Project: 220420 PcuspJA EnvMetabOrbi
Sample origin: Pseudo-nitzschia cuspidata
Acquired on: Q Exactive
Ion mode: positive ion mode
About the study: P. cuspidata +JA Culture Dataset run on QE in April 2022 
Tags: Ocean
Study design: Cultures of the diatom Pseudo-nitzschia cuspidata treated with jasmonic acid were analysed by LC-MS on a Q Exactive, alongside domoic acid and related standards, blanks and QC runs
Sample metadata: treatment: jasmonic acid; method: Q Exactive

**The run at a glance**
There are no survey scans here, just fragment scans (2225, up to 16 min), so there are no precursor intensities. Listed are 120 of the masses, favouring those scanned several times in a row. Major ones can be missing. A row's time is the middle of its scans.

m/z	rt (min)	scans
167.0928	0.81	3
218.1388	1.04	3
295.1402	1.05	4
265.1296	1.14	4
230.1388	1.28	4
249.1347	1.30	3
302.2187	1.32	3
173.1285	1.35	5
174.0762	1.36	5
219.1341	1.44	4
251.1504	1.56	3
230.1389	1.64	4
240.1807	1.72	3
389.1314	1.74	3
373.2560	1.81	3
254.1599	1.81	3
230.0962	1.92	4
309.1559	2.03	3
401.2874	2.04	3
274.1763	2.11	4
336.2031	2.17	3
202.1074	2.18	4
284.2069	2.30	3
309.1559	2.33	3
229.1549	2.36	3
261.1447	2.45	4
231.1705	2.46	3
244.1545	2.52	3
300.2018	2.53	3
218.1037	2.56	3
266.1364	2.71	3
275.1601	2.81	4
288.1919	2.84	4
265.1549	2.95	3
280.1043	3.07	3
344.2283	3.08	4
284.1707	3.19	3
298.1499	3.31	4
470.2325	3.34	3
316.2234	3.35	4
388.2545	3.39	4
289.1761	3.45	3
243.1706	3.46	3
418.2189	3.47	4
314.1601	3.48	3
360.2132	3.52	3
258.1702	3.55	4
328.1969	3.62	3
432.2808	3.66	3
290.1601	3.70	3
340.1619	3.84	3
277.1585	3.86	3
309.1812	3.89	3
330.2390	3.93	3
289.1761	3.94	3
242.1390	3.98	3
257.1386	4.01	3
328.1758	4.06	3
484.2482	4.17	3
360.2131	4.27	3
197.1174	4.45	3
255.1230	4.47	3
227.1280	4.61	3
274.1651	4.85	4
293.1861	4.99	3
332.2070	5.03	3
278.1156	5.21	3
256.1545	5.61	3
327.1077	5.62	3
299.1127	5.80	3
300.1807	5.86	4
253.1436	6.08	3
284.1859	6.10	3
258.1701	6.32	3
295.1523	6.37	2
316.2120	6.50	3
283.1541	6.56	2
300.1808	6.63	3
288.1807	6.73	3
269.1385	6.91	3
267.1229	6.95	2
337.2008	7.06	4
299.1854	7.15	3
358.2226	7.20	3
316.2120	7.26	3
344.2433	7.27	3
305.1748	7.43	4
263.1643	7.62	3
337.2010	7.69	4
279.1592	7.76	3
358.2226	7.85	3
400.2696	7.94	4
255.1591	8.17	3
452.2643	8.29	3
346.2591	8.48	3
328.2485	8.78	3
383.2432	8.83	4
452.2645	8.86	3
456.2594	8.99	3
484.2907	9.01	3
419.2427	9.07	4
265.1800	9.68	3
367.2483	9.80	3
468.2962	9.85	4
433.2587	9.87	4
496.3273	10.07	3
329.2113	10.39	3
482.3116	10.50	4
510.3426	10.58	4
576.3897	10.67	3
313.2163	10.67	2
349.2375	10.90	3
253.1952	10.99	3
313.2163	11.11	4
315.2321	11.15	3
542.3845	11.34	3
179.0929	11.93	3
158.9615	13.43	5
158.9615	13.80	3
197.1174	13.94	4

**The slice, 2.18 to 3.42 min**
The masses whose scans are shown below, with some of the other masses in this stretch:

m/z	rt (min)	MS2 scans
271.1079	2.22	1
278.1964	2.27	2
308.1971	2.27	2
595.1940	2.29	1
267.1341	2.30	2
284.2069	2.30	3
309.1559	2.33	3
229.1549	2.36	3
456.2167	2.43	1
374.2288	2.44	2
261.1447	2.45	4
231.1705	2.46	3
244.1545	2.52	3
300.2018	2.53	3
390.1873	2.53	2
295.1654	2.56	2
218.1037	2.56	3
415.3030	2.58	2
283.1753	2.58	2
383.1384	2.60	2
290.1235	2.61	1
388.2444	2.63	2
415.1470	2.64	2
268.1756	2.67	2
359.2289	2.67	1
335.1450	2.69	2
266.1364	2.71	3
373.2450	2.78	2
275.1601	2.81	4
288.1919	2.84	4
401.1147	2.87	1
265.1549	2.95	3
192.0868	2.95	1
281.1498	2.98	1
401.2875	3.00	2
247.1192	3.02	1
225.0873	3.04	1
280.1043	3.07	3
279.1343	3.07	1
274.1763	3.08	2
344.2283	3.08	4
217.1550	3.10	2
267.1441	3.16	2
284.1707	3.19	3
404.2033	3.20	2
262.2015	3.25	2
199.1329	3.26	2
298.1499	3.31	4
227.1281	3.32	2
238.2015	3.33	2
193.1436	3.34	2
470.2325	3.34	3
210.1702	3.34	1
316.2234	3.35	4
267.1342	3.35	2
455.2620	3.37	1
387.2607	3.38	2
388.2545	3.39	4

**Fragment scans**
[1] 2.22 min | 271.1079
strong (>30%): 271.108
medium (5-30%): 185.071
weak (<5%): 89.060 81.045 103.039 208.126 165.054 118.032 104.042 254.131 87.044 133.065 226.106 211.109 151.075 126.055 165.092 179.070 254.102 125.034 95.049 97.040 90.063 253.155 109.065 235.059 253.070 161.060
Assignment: Ion formula probably C15H15N2O3+.
Assigned peaks: 81.045 = C4H5N2+ (C11H10O3 lost) | 87.044 = C4H7O2+ (C11H8N2O lost) | 95.049 = C6H7O+ (C9H8N2O2 lost) | 97.040 = C4H5N2O+ (C11H10O2 lost) | 103.039 = C4H7O3+ (C11H8N2 lost) | 109.065 = C7H9O+ (C8H6N2O2 lost) | 125.034 = C5H5N2O2+ (C10H10O lost) | 126.055 = C6H8NO2+ (C9H7NO lost) | 133.065 = C9H9O+ (C6H6N2O2 lost) | 151.075 = C9H11O2+ (C6H4N2O lost) | 161.060 = C10H9O2+ (C5H6N2O lost) | 165.054 = C9H9O3+ (C6H6N2 lost) | 179.070 = C10H11O3+ (C5H4N2 lost) | 185.071 = C11H9N2O+ (C4H6O2 lost) | 271.108 = precursor

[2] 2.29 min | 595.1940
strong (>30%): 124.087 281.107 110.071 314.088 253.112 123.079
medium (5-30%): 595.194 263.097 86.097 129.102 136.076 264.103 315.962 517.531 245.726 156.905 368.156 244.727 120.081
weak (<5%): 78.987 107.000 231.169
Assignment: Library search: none. No formula scored well. Low-mass fragments fit 136.076 C8H10NO+, 129.102 C6H13N2O+, 124.087 C6H10N3+, 120.081 C8H10N+, 110.071 C5H8N3+, 86.097 C5H12N+. Often a marker: 110.071 (histidine immonium); isomers are possible.

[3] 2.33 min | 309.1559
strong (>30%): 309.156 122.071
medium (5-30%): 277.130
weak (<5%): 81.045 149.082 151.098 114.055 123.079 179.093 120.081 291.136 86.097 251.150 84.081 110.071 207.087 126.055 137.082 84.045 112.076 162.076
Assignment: Ion C14H21N4O4+, likely [M+H]+ of C14H20N4O4; structure open.
Assigned peaks: 81.045 = C4H5N2+ | 114.055 = C5H8NO2+ (C9H13N3O2 lost) | 122.071 = C6H8N3+ (C8H13NO4 lost) | 149.082 = C7H9N4+ (C7H12O4 lost) | 151.098 = C7H11N4+ (C7H10O4 lost) | 277.130 = C13H17N4O3+ (CH4O lost) | 309.156 = precursor

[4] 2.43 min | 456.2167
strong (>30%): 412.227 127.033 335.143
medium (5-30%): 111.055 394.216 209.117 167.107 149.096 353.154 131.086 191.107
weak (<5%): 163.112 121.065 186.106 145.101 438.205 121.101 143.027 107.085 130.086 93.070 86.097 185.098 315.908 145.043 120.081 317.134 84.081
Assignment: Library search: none. Ranked ion formulas (unconfirmed): C21H34N3O6S+, score 0.80. If right, neutral C21H33N3O6S, [M+H]+. Under C21H34N3O6S+: fragment formulas: 412.227 C20H34N3O4S+, 394.216 C20H32N3O3S+, 353.154 C17H25N2O4S+, 335.143 C17H23N2O3S+, 209.117 C12H17O3+, 191.107 C12H15O2+, 167.107 C10H15O2+, 149.096 C10H13O+, 127.033 C5H7N2S+, 111.055 C5H7N2O+. Mass differences fit CO2 to 412.227.

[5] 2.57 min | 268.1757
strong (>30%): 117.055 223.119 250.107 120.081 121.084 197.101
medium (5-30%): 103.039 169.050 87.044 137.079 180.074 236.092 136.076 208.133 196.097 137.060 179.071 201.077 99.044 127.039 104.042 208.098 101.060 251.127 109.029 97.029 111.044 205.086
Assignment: Ion formula probably C11H26NO6+. This spectrum alone may not be enough to confirm it.
Assigned peaks: 87.044 = C4H7O2+ | 97.029 = C5H5O2+ | 99.044 = C5H7O2+ | 101.060 = C5H9O2+ | 103.039 = C4H7O3+ | 109.029 = C6H5O2+ | 111.044 = C6H7O2+ | 117.055 = C5H9O3+ | 127.039 = C6H7O3+ | 137.060 = C8H9O2+ | 223.119 = C9H19O6+ (C2H7N lost)

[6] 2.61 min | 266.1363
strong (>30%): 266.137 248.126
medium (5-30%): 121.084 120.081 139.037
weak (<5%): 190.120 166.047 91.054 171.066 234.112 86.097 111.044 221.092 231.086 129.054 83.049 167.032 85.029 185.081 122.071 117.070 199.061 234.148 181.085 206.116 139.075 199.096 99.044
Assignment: Ion C12H21NNaO4+, likely [M+Na]+ of C12H21NO4; structure open.
Ranked candidates for C12H21NO4 [M+Na]+: 0.18 2-(cyclohexylamino)-5-methoxy-5-oxopentanoic acid, COC(=O)CCC(NC1CCCCC1)C(=O)O | 0.08 O=C(O)CCCC(NC1CCCCC1)C(=O)O (in silico) | 0.74 none of these
Assigned peaks: 86.097 = C5H12N+ (C7H9NaO4 lost) | 91.054 = C7H7+ | 120.081 = C8H10N+ | 139.037 = C5H8NaO3+ (C7H13NO lost) | 166.047 = C6H9NNaO3+ (C6H12O lost) | 171.066 = C8H11O4+ (C4H10NNa lost) | 190.120 = C10H17NNaO+ (C2H4O3 lost) | 248.126 = C12H19NNaO3+ (H2O lost) | 266.137 = precursor

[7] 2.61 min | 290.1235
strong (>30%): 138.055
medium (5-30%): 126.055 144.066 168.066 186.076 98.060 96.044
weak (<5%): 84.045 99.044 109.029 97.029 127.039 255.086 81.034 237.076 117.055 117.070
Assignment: Composition C12H20NO7+; not identified further. Likely class: Organooxygen compounds.
Assigned peaks: 84.045 = C4H6NO+ | 96.044 = C5H6NO+ (C7H14O6 lost) | 98.060 = C5H8NO+ (C7H12O6 lost) | 126.055 = C6H8NO2+ (C6H12O5 lost) | 138.055 = C7H8NO2+ (C5H12O5 lost) | 144.066 = C6H10NO3+ (C6H10O4 lost) | 168.066 = C8H10NO3+ (C4H10O4 lost) | 186.076 = C8H12NO4+ (C4H8O3 lost)

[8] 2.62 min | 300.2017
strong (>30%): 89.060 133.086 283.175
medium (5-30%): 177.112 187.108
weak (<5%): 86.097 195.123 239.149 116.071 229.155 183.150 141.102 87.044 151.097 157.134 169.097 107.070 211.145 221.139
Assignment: Hexaethylene glycol, OCCOCCOCCOCCOCCOCCO; C12H26O7, [M+NH4]+. No standard was run. Likely class: Organooxygen compounds.
Ranked candidates for C12H26O7 [M+NH4]+: 0.94 Hexaethylene glycol, OCCOCCOCCOCCOCCOCCO | 0.06 none of these
Assigned peaks: 89.060 = C4H9O2+ (piece *CCOCCO) | 283.175 = C12H27O7+ (NH3 lost)

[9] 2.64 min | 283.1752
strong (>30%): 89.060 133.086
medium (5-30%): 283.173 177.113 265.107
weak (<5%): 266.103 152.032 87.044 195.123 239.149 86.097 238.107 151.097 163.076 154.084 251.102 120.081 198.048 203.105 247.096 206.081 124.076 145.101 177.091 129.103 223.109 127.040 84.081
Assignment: Appears at about the same time as scan 8, and the two masses fit one molecule, C12H26O7, as [M+NH4]+ there and [M+H]+ here. [M+H]+ of Hexaethylene glycol (C12H26O7); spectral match. OCCOCCOCCOCCOCCOCCO. Compound class: Organic oxygen compounds / Organooxygen compounds.
Assigned peaks: 87.044 = C4H7O2+ | 89.060 = C4H9O2+ (piece *CCOCCO) | 151.097 = C6H15O4+ (piece *OCCOCCOCCO) | 177.113 = C8H17O4+ (piece *CCOCCOCCOCCO) | 195.123 = C8H19O5+ (piece *OCCOCCOCCOCCO) | 239.149 = C10H23O6+ (C2H4O lost) | 283.173 = precursor

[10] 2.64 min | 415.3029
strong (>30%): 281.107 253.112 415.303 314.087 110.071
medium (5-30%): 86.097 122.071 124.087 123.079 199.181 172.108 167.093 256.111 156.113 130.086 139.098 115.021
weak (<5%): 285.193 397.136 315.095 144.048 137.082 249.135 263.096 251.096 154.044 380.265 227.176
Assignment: Ion C19H39N6O4+, likely [M+H]+ of C19H38N6O4; structure open.

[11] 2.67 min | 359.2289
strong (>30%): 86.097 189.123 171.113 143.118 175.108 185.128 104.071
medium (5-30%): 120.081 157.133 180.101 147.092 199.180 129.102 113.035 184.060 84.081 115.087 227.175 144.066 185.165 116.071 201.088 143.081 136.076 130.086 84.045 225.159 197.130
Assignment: Ion C16H31N4O5+, likely [M+H]+ of C16H30N4O5; structure open.
Assigned peaks: 84.045 = C4H6NO+ | 84.081 = C5H10N+ | 86.097 = C5H12N+ | 104.071 = C4H10NO2+ | 113.035 = C4H5N2O2+ | 115.087 = C5H11N2O+ | 116.071 = C5H10NO2+ | 120.081 = C8H10N+ | 129.102 = C6H13N2O+ | 130.086 = C6H12NO2+ | 136.076 = C8H10NO+ | 143.081 = C6H11N2O2+ | 143.118 = C7H15N2O+ | 144.066 = C6H10NO3+ | 147.092 = C9H11N2+ | 157.133 = C8H17N2O+ | 171.113 = C8H15N2O2+ (C8H16N2O3 lost) | 175.108 = C7H15N2O3+ (C9H16N2O2 lost) | 180.101 = C10H14NO2+ (C6H17N3O3 lost) | 184.060 = C8H10NO4+ (C8H21N3O lost) | 185.128 = C9H17N2O2+ (C7H14N2O3 lost) | 185.165 = C10H21N2O+ (C6H10N2O4 lost) | 189.123 = C8H17N2O3+ (C8H14N2O2 lost) | 199.180 = C11H23N2O+ (C5H8N2O4 lost) | 201.088 = C8H13N2O4+ (C8H18N2O lost) | 227.175 = C12H23N2O2+ (C4H8N2O3 lost)

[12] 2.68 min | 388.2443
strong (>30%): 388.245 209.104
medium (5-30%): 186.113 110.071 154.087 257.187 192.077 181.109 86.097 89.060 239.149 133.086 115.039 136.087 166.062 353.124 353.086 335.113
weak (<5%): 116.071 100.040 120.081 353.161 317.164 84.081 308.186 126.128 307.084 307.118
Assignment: Ion formula probably C18H34N3O6+. A better scan would help confirm this.
Assigned peaks: 84.081 = C5H10N+ | 86.097 = C5H12N+ | 89.060 = C4H9O2+ | 100.040 = C4H6NO2+ | 110.071 = C5H8N3+ | 115.039 = C5H7O3+ | 116.071 = C5H10NO2+ | 120.081 = C8H10N+ | 126.128 = C8H16N+ | 136.087 = C7H10N3+ | 154.087 = C8H12NO2+ | 166.062 = C7H8N3O2+ | 186.113 = C9H16NO3+ | 192.077 = C9H10N3O2+ | 239.149 = C10H23O6+ (C8H11N3 lost) | 257.187 = C13H25N2O3+ (C5H9NO3 lost) | 308.186 = C17H26NO4+ | 388.245 = precursor

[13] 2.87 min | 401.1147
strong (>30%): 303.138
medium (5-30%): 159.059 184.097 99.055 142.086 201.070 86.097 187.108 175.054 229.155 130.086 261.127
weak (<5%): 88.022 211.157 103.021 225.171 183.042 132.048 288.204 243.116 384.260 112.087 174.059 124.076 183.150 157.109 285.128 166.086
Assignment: Tentatively S-acetylphosphopantotheine, CC(=O)SCCNC(=O)CCNC(=O)C(O)C(C)(C)COP(=O)(O)O (C13H25N2O8PS, [M+H]+). Likely class: Carboxylic acids and derivatives.
Ranked candidates for C13H25N2O8PS [M+H]+: 0.68 S-acetylphosphopantotheine, CC(=O)SCCNC(=O)CCNC(=O)C(O)C(C)(C)COP(=O)(O)O | 0.32 none of these
Assigned peaks: 86.097 = C5H12N+ | 88.022 = C3H6NS+ | 99.055 = C4H7N2O+ | 103.021 = C4H7OS+ | 130.086 = C6H12NO2+ | 142.086 = C7H12NO2+ | 159.059 = C6H11N2OS+ | 175.054 = C6H11N2O2S+ | 184.097 = C9H14NO3+ | 187.108 = C8H15N2O3+ | 201.070 = C8H13N2O2S+ | 229.155 = C11H21N2O3+ (C2H5O5PS lost) | 261.127 = C11H21N2O3S+ (C2H5O5P lost) | 303.138 = C13H23N2O4S+ (H3PO4 lost)

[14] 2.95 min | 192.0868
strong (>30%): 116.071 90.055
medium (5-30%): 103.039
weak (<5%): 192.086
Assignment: Ion C7H14NO5+, likely [M+H]+ of C7H13NO5; structure open.
Assigned peaks: 90.055 = C3H8NO2+ (C4H6O3 lost) | 103.039 = C4H7O3+ (C3H7NO2 lost) | 116.071 = C5H10NO2+ (C2H4O3 lost) | 192.086 = precursor

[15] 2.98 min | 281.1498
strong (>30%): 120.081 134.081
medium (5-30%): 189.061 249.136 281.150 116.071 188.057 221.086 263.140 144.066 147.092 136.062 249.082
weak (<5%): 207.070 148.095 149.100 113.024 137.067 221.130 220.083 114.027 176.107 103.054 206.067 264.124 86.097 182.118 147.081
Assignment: Ion formula probably C14H21N2O4+.
Assigned peaks: 116.071 = C5H10NO2+ (C9H11NO2 lost) | 120.081 = C8H10N+ (C6H11NO4 lost) | 134.081 = C5H12NO3+ (C9H9NO lost) | 144.066 = C6H10NO3+ (C8H11NO lost) | 147.092 = C9H11N2+ (C5H10O4 lost) | 263.140 = C14H19N2O3+ (H2O lost) | 281.150 = precursor

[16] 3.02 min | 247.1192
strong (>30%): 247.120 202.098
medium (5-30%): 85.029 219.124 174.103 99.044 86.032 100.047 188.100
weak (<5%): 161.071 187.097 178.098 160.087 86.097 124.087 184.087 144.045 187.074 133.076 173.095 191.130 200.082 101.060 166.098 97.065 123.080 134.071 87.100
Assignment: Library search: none. Ranked ion formulas (unconfirmed): C12H15N4O2+, score 0.54. Under C12H15N4O2+: fragment formulas: 219.124 C11H15N4O+, 202.098 C11H12N3O+, 178.098 C9H12N3O+, 174.103 C10H12N3+, 161.071 C9H9N2O+, 160.087 C9H10N3+, 124.087 C6H10N3+, 99.044 C5H7O2+, 85.029 C4H5O2+. Mass differences fit CO to 219.124, CH3NO to 202.098.

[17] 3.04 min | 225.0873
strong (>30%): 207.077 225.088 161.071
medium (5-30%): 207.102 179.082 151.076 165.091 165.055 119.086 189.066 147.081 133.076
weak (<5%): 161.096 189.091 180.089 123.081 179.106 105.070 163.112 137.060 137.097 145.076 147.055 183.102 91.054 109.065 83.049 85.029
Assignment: Ion C10H13N2O4+, likely [M+H]+ of C10H12N2O4; structure open. A better scan would help confirm this.
Assigned peaks: 119.086 = C9H11+ (CH2N2O4 lost) | 133.076 = C8H9N2+ (C2H4O4 lost) | 151.076 = C9H11O2+ (CH2N2O2 lost) | 161.071 = C9H9N2O+ (CH2O2 + H2O lost) | 165.055 = C9H9O3+ (CH4N2O lost) | 179.082 = C9H11N2O2+ (CH2O2 lost) | 189.066 = C10H9N2O2+ (2 H2O lost) | 207.077 = C10H11N2O3+ (H2O lost) | 225.088 = precursor

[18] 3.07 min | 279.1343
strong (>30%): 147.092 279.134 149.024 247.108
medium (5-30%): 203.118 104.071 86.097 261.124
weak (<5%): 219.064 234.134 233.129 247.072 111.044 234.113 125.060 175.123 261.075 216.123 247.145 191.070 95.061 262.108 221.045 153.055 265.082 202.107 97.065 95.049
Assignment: Tentatively alpha-ribazole, Cc1cc2ncn(C3OC(CO)C(O)C3O)c2cc1C (C14H18N2O4, [M+H]+). Likely class: Nucleoside and nucleotide analogues.
Ranked candidates for C14H18N2O4 [M+H]+: 0.65 alpha-ribazole, Cc1cc2ncn(C3OC(CO)C(O)C3O)c2cc1C | 0.35 none of these
Assigned peaks: 86.097 = C5H12N+ (C9H7NO4 lost) | 104.071 = C4H10NO2+ (C10H9NO2 lost) | 147.092 = C9H11N2+ (C5H8O4 lost) | 149.024 = C8H5O3+ (C6H14N2O lost) | 203.118 = C12H15N2O+ (C2H4O3 lost) | 247.108 = C13H15N2O3+ (CH4O lost) | 261.124 = C14H17N2O3+ (H2O lost) | 279.134 = precursor

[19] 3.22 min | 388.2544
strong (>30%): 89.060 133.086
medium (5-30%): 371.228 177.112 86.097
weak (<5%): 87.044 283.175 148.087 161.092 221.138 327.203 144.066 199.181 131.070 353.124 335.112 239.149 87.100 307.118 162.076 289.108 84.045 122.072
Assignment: Likely Octaethylene glycol, OCCOCCOCCOCCOCCOCCOCCOCCO (C16H34O9, [M+NH4]+). Likely class: Organooxygen compounds.
Ranked candidates for C16H34O9 [M+NH4]+: 0.90 Octaethylene glycol, OCCOCCOCCOCCOCCOCCOCCOCCO | 0.10 none of these
Assigned peaks: 87.044 = C4H7O2+ | 89.060 = C4H9O2+ (piece *CCOCCO) | 177.112 = C8H17O4+ (piece *CCOCCOCCOCCO) | 371.228 = C16H35O9+ (NH3 lost)

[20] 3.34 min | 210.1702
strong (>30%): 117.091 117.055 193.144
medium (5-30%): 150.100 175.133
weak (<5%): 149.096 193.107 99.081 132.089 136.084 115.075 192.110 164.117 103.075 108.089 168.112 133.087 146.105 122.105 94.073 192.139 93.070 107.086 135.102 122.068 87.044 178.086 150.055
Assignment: Ion C9H24NO4+, likely [M+NH4]+ of C9H20O4; structure open. Likely class: Organooxygen compounds. A better scan would help confirm this.
Ranked candidates for C9H20O4 [M+NH4]+: 0.11 1-[2-(2-hydroxypropoxy)propoxy]propan-2-ol, CC(O)COCC(C)OCC(C)O | 0.08 3-[3-(3-hydroxypropoxy)propoxy]propan-1-ol, OCCCOCCCOCCCO | 0.81 none of these
Assigned peaks: 117.091 = C6H13O2+ | 175.133 = C9H19O3+ (H2O + NH3 lost) | 193.144 = C9H21O4+ (NH3 lost)

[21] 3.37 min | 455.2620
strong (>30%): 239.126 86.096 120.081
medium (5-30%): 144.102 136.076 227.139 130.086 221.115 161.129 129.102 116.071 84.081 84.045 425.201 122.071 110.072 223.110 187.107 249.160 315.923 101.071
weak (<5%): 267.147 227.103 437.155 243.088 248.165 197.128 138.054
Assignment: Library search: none. No formula scored well. Low-mass fragments fit 161.129 C7H17N2O2+, 144.102 C7H14NO2+, 136.076 C8H10NO+, 130.086 C6H12NO2+, 129.102 C6H13N2O+, 122.071 C6H8N3+, 120.081 C8H10N+, 116.071 C5H10NO2+, 110.072 C5H8N3+, 101.071 C4H9N2O+, 86.096 C5H12N+, 84.081 C5H10N+, 84.045 C4H6NO+. Often a marker: 136.076 (tyrosine immonium), 120.081 (phenylalanine immonium), 86.096 (leucine or isoleucine immonium); isomers are possible.

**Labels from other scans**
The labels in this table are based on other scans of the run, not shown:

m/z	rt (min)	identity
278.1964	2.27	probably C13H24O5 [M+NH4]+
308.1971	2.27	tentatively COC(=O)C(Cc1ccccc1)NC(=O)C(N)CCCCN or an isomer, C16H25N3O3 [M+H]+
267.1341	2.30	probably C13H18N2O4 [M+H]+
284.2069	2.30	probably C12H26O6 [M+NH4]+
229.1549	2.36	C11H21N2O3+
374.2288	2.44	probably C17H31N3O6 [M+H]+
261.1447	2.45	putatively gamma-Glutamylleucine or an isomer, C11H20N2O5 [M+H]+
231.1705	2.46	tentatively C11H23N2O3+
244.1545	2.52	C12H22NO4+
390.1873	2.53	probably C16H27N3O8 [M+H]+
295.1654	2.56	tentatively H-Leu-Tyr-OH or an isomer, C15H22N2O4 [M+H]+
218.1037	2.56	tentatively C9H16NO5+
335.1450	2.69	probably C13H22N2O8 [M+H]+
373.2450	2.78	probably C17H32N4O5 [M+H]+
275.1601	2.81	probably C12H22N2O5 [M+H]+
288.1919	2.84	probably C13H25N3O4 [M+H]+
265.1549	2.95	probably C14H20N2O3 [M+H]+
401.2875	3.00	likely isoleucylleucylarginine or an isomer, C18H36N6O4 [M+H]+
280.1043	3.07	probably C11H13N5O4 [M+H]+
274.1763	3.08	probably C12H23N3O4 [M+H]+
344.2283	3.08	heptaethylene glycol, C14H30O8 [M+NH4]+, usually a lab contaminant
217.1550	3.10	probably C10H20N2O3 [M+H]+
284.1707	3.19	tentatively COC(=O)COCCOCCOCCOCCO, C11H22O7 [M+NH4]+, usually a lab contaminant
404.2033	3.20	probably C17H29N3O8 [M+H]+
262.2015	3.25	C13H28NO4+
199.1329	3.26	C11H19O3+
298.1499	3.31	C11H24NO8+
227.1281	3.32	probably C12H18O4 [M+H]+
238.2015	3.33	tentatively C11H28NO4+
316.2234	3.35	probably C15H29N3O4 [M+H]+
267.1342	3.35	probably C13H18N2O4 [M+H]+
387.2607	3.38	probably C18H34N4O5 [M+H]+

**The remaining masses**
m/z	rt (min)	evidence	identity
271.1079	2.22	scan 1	tentatively C15H15N2O3+
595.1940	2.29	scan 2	unknown
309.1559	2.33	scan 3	probably C14H20N4O4 [M+H]+
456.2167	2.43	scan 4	unknown
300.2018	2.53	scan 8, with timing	probably [M+NH4]+ of the molecule that gives 283.1753 (putatively Hexaethylene glycol), usually a lab contaminant
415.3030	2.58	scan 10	probably C19H38N6O4 [M+H]+
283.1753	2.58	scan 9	putatively Hexaethylene glycol, C12H26O7 [M+H]+, usually a lab contaminant
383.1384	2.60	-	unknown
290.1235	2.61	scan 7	C12H20NO7+
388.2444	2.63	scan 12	tentatively C18H34N3O6+
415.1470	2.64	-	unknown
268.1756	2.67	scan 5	tentatively C11H26NO6+
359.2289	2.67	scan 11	probably C16H30N4O5 [M+H]+
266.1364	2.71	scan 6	probably C12H21NO4 [M+Na]+
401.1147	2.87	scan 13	tentatively S-acetylphosphopantotheine, C13H25N2O8PS [M+H]+
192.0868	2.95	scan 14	probably C7H13NO5 [M+H]+
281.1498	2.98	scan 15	tentatively C14H21N2O4+
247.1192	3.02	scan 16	unknown
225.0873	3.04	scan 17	probably C10H12N2O4 [M+H]+
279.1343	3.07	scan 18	tentatively alpha-ribazole, C14H18N2O4 [M+H]+
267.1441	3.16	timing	probably [M+H]+ of the molecule that gives 284.1707 (tentatively COC(=O)COCCOCCOCCOCCO), usually a lab contaminant
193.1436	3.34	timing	probably [M+H]+ of the molecule that gives 210.1702 (C9H20O4)
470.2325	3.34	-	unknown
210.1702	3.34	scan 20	probably C9H20O4 [M+NH4]+
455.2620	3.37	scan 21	unknown
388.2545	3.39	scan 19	likely Octaethylene glycol, C16H34O9 [M+NH4]+, usually a lab contaminant

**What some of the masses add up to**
- At 2.58 min, 2 masses probably come from one molecule, putatively Hexaethylene glycol (C12H26O7), usually a lab contaminant: 283.1753 [M+H]+ and 300.2018 [M+NH4]+.
- At 3.19 min, 2 masses probably come from one molecule, tentatively COC(=O)COCCOCCOCCOCCO (C11H22O7), usually a lab contaminant: 284.1707 [M+NH4]+ and 267.1441 [M+H]+.
- At 3.34 min, 2 masses probably come from one molecule, C9H20O4: 210.1702 [M+NH4]+ and 193.1436 [M+H]+.